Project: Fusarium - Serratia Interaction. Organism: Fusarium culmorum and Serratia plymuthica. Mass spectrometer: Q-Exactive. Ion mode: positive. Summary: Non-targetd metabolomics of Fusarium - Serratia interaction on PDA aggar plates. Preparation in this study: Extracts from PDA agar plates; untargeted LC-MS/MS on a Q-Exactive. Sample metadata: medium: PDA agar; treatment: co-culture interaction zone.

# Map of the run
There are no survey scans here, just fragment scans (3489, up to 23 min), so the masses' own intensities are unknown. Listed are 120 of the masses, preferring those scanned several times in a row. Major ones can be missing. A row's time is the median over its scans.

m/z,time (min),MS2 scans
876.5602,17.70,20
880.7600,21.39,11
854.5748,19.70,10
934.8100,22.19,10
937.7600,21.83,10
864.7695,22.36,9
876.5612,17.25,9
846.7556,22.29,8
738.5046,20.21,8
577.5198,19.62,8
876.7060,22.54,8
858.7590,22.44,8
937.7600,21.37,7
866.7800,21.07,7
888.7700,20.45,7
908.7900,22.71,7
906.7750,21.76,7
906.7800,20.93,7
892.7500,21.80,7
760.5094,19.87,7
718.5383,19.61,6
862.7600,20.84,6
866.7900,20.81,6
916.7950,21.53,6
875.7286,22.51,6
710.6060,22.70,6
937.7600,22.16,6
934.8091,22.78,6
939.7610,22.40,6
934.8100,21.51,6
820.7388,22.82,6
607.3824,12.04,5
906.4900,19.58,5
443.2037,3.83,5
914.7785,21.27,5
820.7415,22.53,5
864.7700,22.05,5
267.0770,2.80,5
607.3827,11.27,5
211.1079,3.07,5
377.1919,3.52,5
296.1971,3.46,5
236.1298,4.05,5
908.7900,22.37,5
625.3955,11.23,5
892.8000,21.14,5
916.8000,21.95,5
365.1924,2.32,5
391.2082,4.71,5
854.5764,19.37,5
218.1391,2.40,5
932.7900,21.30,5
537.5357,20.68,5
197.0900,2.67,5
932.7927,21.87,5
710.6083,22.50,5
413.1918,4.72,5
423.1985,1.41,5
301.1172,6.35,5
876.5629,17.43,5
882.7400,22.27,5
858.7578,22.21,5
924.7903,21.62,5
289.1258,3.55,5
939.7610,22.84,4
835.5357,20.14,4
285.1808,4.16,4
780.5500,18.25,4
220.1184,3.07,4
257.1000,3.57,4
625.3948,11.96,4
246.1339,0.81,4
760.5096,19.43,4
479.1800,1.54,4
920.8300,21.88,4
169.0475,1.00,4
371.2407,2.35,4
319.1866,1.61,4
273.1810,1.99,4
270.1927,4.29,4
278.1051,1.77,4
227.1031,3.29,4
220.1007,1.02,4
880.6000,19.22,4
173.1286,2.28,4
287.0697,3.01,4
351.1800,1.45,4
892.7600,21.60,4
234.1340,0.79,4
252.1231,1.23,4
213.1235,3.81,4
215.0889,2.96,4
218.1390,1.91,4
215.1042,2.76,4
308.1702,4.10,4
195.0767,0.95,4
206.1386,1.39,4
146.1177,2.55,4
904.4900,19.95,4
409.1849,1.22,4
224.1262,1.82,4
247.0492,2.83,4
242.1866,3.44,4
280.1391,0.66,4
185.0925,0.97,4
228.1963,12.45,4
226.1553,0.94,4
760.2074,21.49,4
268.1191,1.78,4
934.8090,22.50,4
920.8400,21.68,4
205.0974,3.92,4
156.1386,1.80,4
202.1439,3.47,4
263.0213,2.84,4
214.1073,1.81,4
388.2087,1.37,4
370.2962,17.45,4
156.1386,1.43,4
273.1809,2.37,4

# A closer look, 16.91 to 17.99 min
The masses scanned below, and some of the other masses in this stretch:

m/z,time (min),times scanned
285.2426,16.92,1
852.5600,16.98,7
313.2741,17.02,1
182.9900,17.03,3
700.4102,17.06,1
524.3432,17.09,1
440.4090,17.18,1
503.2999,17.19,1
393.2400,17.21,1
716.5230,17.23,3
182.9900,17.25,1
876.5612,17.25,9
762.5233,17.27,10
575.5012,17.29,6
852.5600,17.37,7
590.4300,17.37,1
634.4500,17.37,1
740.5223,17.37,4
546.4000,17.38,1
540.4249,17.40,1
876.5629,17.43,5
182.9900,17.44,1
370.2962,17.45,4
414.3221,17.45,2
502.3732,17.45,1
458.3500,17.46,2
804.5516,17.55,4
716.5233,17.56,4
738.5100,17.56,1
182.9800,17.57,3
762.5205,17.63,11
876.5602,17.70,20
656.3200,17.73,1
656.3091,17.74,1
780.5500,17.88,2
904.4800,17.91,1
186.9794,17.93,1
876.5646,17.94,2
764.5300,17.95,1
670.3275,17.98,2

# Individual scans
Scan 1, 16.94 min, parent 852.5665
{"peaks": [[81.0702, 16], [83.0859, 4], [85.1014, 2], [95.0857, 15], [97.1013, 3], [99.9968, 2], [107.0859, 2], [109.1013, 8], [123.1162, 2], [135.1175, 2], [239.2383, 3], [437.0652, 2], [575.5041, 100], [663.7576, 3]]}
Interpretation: Tentatively the lipid PI 34:2 (C43H79O13P, [M+NH4]+). This scan alone may not settle the call.
Annotated peaks:
  81.0702 C6H9+
  95.0857 C7H11+
  109.1013 C8H13+
  575.5041 C37H67O4+

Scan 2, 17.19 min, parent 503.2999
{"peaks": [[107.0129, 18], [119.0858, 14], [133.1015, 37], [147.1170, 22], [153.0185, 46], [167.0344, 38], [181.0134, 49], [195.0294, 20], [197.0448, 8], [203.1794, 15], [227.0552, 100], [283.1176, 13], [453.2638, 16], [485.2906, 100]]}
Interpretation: [M+H]+ of C29H42O7; best candidate, uncertain: C=C1CCC2C(C)(CCC=C(C)C)C(O)CCC2(C)C1Cc1c(OC)oc(CO)c(C(=O)OC)c1=O.
Annotated peaks:
  119.0858 C9H11+
  133.1015 C10H13+
  147.1170 C11H15+
  153.0185 C7H5O4+
  167.0344 C8H7O4+
  181.0134 C8H5O5+
  195.0294 C9H7O5+
  197.0448 C9H9O5+
  203.1794 C15H23+
  227.0552 C10H11O6+
  283.1176 C14H19O6+
  453.2638 C28H37O5+
  485.2906 C29H41O6+ (H2O lost)
Chance of each structure for C29H42O7 [M+H]+:
  C=C1CCC2C(C)(CCC=C(C)C)C(O)CCC2(C)C1Cc1c(OC)oc(CO)c(C(=O)OC)c1=O, p=0.69
  none of these, p=0.31

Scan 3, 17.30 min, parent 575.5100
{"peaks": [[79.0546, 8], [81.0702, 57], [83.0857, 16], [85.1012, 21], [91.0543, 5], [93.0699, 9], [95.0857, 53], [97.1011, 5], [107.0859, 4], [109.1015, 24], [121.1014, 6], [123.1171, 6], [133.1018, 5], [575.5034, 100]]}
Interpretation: Fragments with one fitting formula: 133.1018 C10H13+, 123.1171 C9H15+, 121.1014 C9H13+, 109.1015 C8H13+, 107.0859 C8H11+, 97.1011 C7H13+, 95.0857 C7H11+, 93.0699 C7H9+, 91.0543 C7H7+, 85.1012 C6H13+, 83.0857 C6H11+, 81.0702 C6H9+, 79.0546 C6H7+. Tentative formulas, best first: C31H67N4O5+ 0.08. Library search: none.

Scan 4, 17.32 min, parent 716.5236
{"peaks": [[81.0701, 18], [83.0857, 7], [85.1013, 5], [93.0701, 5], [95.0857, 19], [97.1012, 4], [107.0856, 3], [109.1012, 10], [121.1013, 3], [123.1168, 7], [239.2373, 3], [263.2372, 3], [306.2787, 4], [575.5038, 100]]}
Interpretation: Fragments are those of a phosphatidylethanolamine. Mass fits PE 34:2, C39H74NO8P, as [M+H]+.
Annotated peaks:
  81.0701 C6H9+
  83.0857 C6H11+
  85.1013 C6H13+
  93.0701 C7H9+
  95.0857 C7H11+
  97.1012 C7H13+
  109.1012 C8H13+
  123.1168 C9H15+
  306.2787 C20H36NO+
  575.5038 C37H67O4+

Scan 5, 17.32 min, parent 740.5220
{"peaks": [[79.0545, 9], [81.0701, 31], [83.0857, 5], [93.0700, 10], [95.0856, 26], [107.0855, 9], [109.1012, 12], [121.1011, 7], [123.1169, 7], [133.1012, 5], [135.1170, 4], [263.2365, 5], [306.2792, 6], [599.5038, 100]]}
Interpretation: Level 3: PE 36:4 | C41H74NO8P | [M+H]+.
Annotated peaks:
  79.0545 C6H7+
  81.0701 C6H9+
  83.0857 C6H11+
  93.0700 C7H9+
  95.0856 C7H11+
  107.0855 C8H11+
  109.1012 C8H13+
  121.1011 C9H13+
  123.1169 C9H15+
  133.1012 C10H13+
  135.1170 C10H15+
  263.2365 C18H31O+
  306.2792 C20H36NO+
  599.5038 C39H67O4+

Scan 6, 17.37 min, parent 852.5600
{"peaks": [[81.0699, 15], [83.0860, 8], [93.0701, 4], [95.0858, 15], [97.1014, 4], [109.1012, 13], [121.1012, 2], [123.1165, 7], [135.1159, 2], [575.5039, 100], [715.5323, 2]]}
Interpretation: phosphatidylinositol; PI 34:2; C43H79O13P; [M+NH4]+. Only the total of carbons and double bonds is known.
Annotated peaks:
  81.0699 C6H9+
  83.0860 C6H11+
  95.0858 C7H11+
  97.1014 C7H13+
  109.1012 C8H13+
  123.1165 C9H15+
  575.5039 C37H67O4+

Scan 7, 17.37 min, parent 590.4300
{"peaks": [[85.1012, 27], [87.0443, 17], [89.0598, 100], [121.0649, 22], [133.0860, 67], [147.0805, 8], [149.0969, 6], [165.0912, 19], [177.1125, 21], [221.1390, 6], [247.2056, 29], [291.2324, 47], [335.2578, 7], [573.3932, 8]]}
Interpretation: Tentatively CCCCCCCCCc1ccc(OCCOCCOCCOCCOCCOCCOCCOCCO)cc1 or a related isomer (C31H56O9, [M+NH4]+). Class: Phenol ethers.
Annotated peaks:
  85.1012 C6H13+
  87.0443 C4H7O2+
  121.0649 C8H9O+
  147.0805 C10H11O+
  149.0969 C10H13O+
  165.0912 C10H13O2+
  247.2056 C17H27O+
  291.2324 C19H31O2+
Chance of each structure for C31H56O9 [M+NH4]+:
  CCCCCCCCCc1ccc(OCCOCCOCCOCCOCCOCCOCCOCCO)cc1, p=0.30
  CCCCCCC(C)(C)c1ccc(OCCOCCOCCOCCOCCOCCOCCOCCO)cc1, p=0.20
  none of these, p=0.50

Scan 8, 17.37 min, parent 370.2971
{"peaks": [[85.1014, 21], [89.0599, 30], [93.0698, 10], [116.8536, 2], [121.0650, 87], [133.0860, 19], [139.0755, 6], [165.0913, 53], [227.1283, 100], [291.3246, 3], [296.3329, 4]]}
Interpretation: Likely formula C21H36O4 ([M+NH4]+, ion C21H40NO4+). Class: Phenol ethers.
Annotated peaks:
  85.1014 C6H13+
  93.0698 C7H9+
  121.0650 C8H9O+
  139.0755 C8H11O2+
  165.0913 C10H13O2+
  227.1283 C12H19O4+
Chance of each structure for C21H36O4 [M+NH4]+:
  CCCCCCC(C)(C)c1ccc(OCCOCCOCCO)cc1, p=0.29
  none of these, p=0.71

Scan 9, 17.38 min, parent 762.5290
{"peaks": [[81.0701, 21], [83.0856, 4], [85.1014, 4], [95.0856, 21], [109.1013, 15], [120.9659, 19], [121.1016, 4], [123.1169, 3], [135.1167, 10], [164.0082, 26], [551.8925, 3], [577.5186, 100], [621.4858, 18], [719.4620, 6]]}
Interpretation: PS 34:1, C40H76NO10P, [M+H]+; phosphatidylserine by its class-specific fragments.
Annotated peaks:
  81.0701 C6H9+
  83.0856 C6H11+
  95.0856 C7H11+
  109.1013 C8H13+
  121.1016 C9H13+
  135.1167 C10H15+
  577.5186 C37H69O4+
  621.4858 C34H70O7P+

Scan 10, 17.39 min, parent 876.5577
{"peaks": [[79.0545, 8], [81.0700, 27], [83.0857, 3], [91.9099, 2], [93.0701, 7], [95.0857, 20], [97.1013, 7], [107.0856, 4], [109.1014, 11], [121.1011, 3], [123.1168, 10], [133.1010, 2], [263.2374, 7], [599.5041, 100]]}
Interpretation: Fragments are those of a phosphatidylinositol. Mass fits PI 36:4, C45H79O13P, as [M+NH4]+.
Annotated peaks:
  79.0545 C6H7+
  81.0700 C6H9+
  93.0701 C7H9+
  95.0857 C7H11+
  97.1013 C7H13+
  109.1014 C8H13+
  123.1168 C9H15+
  263.2374 C18H31O+
  599.5041 C39H67O4+

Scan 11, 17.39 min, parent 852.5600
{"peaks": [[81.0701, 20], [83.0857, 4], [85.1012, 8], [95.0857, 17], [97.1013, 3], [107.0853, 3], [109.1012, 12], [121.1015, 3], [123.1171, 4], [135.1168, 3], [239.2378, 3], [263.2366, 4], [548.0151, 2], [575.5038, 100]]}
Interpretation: PI 34:2, C43H79O13P, [M+NH4]+; phosphatidylinositol by its class-specific fragments.
Annotated peaks:
  81.0701 C6H9+
  85.1012 C6H13+
  95.0857 C7H11+
  109.1012 C8H13+
  123.1171 C9H15+
  575.5038 C37H67O4+

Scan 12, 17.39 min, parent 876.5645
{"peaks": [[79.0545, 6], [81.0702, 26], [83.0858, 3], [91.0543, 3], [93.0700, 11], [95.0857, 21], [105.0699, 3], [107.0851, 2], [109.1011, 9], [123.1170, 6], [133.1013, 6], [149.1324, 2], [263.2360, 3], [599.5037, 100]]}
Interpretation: Lipid: PI 36:4 (C45H79O13P, [M+NH4]+). Sum composition; the individual chains are not resolved.
Annotated peaks:
  79.0545 C6H7+
  81.0702 C6H9+
  93.0700 C7H9+
  95.0857 C7H11+
  109.1011 C8H13+
  123.1170 C9H15+
  133.1013 C10H13+
  599.5037 C39H67O4+

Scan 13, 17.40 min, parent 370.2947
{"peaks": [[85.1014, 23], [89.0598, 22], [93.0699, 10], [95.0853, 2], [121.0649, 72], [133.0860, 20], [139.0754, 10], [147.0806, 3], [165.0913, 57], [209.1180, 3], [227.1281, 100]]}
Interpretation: Likely formula C21H36O4 ([M+NH4]+, ion C21H40NO4+). Class: Phenol ethers.
Annotated peaks:
  85.1014 C6H13+
  93.0699 C7H9+
  121.0649 C8H9O+
  139.0754 C8H11O2+
  165.0913 C10H13O2+
  227.1281 C12H19O4+
Chance of each structure for C21H36O4 [M+NH4]+:
  CCCCCCC(C)(C)c1ccc(OCCOCCOCCO)cc1, p=0.29
  none of these, p=0.71

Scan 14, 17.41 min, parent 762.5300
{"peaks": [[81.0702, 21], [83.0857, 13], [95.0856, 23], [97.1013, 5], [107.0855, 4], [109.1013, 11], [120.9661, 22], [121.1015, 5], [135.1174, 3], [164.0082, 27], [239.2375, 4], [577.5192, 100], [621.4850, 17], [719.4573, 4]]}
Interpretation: [M+H]+ of PS 34:1, C40H76NO10P (rule-based lipid annotation). Sum composition; the individual chains are not resolved.
Annotated peaks:
  81.0702 C6H9+
  83.0857 C6H11+
  95.0856 C7H11+
  97.1013 C7H13+
  109.1013 C8H13+
  121.1015 C9H13+
  577.5192 C37H69O4+
  621.4850 C34H70O7P+

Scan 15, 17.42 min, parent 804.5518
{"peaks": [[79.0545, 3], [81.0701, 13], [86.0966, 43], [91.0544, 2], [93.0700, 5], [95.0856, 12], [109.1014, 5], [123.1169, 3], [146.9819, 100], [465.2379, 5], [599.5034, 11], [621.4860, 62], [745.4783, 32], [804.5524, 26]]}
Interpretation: Ion formula C44H80NNaO8P+; adduct and structure open. Class: Glycerophospholipids.
Annotated peaks:
  81.0701 C6H9+
  86.0966 C5H12N+
  93.0700 C7H9+
  95.0856 C7H11+
  109.1014 C8H13+
  146.9819 C2H5NaO4P+
  745.4783 C41H71NaO8P+ (C3H9N lost)
  804.5524 precursor

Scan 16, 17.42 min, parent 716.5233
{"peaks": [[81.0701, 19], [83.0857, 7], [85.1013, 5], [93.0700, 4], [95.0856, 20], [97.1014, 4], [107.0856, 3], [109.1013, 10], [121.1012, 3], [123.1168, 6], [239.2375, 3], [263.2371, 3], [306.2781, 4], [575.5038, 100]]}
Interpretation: Level 3: PE 34:2 | C39H74NO8P | [M+H]+.
Annotated peaks:
  81.0701 C6H9+
  83.0857 C6H11+
  85.1013 C6H13+
  93.0700 C7H9+
  95.0856 C7H11+
  109.1013 C8H13+
  123.1168 C9H15+
  575.5038 C37H67O4+

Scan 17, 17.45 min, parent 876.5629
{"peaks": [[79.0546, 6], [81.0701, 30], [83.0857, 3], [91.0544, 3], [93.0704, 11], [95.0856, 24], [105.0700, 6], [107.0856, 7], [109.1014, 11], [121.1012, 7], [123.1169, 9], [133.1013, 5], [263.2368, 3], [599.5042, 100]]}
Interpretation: PI 36:4, C45H79O13P, [M+NH4]+; phosphatidylinositol by its class-specific fragments.
Annotated peaks:
  79.0546 C6H7+
  81.0701 C6H9+
  93.0704 C7H9+
  95.0856 C7H11+
  105.0700 C8H9+
  107.0856 C8H11+
  109.1014 C8H13+
  121.1012 C9H13+
  123.1169 C9H15+
  133.1013 C10H13+
  599.5042 C39H67O4+

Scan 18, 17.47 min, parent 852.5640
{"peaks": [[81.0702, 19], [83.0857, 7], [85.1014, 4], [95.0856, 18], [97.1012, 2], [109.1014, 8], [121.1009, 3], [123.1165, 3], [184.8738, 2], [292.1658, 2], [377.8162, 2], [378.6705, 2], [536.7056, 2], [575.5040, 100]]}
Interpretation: [M+NH4]+ of PI 34:2, C43H79O13P (rule-based lipid annotation).
Annotated peaks:
  81.0702 C6H9+
  83.0857 C6H11+
  85.1014 C6H13+
  95.0856 C7H11+
  109.1014 C8H13+
  575.5040 C37H67O4+

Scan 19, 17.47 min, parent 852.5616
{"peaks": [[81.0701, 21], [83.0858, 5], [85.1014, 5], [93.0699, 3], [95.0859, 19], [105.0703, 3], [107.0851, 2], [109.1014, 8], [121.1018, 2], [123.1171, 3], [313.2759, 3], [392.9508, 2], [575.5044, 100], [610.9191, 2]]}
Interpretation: PI 34:2, C43H79O13P, [M+NH4]+; phosphatidylinositol by its class-specific fragments.
Annotated peaks:
  81.0701 C6H9+
  83.0858 C6H11+
  85.1014 C6H13+
  95.0859 C7H11+
  109.1014 C8H13+
  575.5044 C37H67O4+

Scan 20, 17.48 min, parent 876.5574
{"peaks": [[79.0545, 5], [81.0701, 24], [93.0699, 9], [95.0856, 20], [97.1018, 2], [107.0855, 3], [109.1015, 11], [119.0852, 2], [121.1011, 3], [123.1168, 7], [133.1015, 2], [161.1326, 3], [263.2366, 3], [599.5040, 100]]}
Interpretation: PI 36:4, C45H79O13P, [M+NH4]+; phosphatidylinositol by its class-specific fragments.
Annotated peaks:
  79.0545 C6H7+
  81.0701 C6H9+
  93.0699 C7H9+
  95.0856 C7H11+
  109.1015 C8H13+
  123.1168 C9H15+
  599.5040 C39H67O4+

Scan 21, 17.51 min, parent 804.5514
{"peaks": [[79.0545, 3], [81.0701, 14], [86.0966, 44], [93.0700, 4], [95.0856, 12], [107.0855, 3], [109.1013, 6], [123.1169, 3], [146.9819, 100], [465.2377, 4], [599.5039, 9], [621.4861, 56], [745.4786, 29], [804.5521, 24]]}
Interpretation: Ion formula C44H80NNaO8P+; adduct and structure open. Class: Glycerophospholipids.
Annotated peaks:
  81.0701 C6H9+
  86.0966 C5H12N+
  93.0700 C7H9+
  95.0856 C7H11+
  109.1013 C8H13+
  146.9819 C2H5NaO4P+
  745.4786 C41H71NaO8P+ (C3H9N lost)
  804.5521 precursor

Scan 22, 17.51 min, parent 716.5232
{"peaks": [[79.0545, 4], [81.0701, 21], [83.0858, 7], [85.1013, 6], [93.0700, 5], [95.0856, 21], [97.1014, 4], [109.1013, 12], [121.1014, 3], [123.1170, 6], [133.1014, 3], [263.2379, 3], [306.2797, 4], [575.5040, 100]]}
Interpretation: phosphatidylethanolamine; PE 34:2; C39H74NO8P; [M+H]+.
Annotated peaks:
  81.0701 C6H9+
  83.0858 C6H11+
  85.1013 C6H13+
  93.0700 C7H9+
  95.0856 C7H11+
  97.1014 C7H13+
  109.1013 C8H13+
  123.1170 C9H15+
  575.5040 C37H67O4+

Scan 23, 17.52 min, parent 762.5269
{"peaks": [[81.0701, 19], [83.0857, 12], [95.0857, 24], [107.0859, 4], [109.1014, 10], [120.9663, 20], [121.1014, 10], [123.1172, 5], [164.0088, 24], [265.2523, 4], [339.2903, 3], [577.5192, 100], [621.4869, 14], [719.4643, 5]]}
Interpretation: [M+H]+ of PS 34:1, C40H76NO10P (rule-based lipid annotation).
Annotated peaks:
  81.0701 C6H9+
  83.0857 C6H11+
  95.0857 C7H11+
  109.1014 C8H13+
  121.1014 C9H13+
  123.1172 C9H15+
  577.5192 C37H69O4+
  621.4869 C34H70O7P+

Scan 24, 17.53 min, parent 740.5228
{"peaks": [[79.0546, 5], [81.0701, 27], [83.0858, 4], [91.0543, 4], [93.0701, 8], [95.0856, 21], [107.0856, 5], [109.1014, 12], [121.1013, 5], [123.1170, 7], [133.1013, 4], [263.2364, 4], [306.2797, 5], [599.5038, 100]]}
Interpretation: phosphatidylethanolamine; PE 36:4; C41H74NO8P; [M+H]+.
Annotated peaks:
  79.0546 C6H7+
  81.0701 C6H9+
  83.0858 C6H11+
  91.0543 C7H7+
  93.0701 C7H9+
  95.0856 C7H11+
  107.0856 C8H11+
  109.1014 C8H13+
  121.1013 C9H13+
  123.1170 C9H15+
  133.1013 C10H13+
  263.2364 C18H31O+
  306.2797 C20H36NO+
  599.5038 C39H67O4+

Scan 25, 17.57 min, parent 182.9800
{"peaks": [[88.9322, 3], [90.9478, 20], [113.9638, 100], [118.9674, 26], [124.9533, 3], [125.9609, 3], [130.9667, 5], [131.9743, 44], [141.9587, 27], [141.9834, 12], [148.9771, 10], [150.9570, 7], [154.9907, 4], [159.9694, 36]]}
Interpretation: Likely inorganic or metal-containing ion.

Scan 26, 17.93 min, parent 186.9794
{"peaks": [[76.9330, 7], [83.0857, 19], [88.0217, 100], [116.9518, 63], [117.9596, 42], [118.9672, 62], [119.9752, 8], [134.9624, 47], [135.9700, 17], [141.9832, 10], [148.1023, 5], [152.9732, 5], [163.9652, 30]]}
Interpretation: Likely inorganic or metal-containing ion.

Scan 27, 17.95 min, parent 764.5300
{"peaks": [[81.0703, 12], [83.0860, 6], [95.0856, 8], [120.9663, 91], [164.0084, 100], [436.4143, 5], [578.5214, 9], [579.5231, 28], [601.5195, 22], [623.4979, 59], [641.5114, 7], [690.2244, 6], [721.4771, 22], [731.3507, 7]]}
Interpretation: Fragments with one fitting formula: 95.0856 C7H11+, 83.0860 C6H11+, 81.0703 C6H9+. No confident formula. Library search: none.

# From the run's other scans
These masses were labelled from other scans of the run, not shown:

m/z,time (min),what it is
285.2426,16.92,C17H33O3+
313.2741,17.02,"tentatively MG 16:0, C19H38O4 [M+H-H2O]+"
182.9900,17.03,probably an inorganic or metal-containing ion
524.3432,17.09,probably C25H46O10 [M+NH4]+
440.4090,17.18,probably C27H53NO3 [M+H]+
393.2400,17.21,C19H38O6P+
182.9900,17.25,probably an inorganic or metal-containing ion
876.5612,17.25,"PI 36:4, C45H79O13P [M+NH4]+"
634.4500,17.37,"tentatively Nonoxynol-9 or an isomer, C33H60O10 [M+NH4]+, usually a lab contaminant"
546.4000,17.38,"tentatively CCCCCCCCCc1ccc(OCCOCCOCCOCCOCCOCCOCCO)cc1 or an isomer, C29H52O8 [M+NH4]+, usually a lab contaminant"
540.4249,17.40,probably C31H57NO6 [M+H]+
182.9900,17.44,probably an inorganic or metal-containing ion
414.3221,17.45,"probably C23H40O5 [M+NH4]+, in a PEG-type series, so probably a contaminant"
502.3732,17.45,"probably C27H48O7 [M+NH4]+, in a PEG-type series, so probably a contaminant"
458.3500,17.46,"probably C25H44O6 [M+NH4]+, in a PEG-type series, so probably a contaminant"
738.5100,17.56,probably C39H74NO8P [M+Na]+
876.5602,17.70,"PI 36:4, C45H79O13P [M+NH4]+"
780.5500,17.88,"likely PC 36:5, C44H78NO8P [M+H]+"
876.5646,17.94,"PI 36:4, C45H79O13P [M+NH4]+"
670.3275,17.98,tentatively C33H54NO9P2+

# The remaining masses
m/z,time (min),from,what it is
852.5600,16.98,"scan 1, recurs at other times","tentatively PI 34:2, C43H79O13P [M+NH4]+ (perhaps background, or a peak's tail)"
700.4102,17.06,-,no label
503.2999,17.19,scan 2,"tentatively C=C1CCC2C(C)(CCC=C(C)C)C(O)CCC2(C)C1Cc1c(OC)oc(CO)c(C(=O)OC)c1=O, C29H42O7 [M+H]+"
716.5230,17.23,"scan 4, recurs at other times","PE 34:2, C39H74NO8P [M+H]+ (perhaps background, or a peak's tail)"
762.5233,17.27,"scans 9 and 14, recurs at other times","PS 34:1, C40H76NO10P [M+H]+ (perhaps background, or a peak's tail)"
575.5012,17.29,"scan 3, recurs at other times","no label (perhaps background, or a peak's tail)"
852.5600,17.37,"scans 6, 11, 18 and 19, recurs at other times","PI 34:2, C43H79O13P [M+NH4]+ (perhaps background, or a peak's tail)"
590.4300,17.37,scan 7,"tentatively CCCCCCCCCc1ccc(OCCOCCOCCOCCOCCOCCOCCOCCO)cc1 or an isomer, C31H56O9 [M+NH4]+, usually a lab contaminant"
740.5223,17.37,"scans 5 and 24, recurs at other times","PE 36:4, C41H74NO8P [M+H]+ (perhaps background, or a peak's tail)"
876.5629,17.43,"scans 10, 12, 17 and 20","PI 36:4, C45H79O13P [M+NH4]+"
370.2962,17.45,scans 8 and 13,"probably C21H36O4 [M+NH4]+, in a PEG-type series, so probably a contaminant"
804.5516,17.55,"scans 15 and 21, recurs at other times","C44H80NNaO8P+ (perhaps background, or a peak's tail)"
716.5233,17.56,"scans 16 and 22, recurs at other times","PE 34:2, C39H74NO8P [M+H]+ (perhaps background, or a peak's tail)"
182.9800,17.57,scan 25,probably an inorganic or metal-containing ion
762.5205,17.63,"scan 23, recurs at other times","PS 34:1, C40H76NO10P [M+H]+ (perhaps background, or a peak's tail)"
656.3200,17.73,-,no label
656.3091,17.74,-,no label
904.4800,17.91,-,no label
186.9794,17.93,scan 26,probably an inorganic or metal-containing ion
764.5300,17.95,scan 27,no label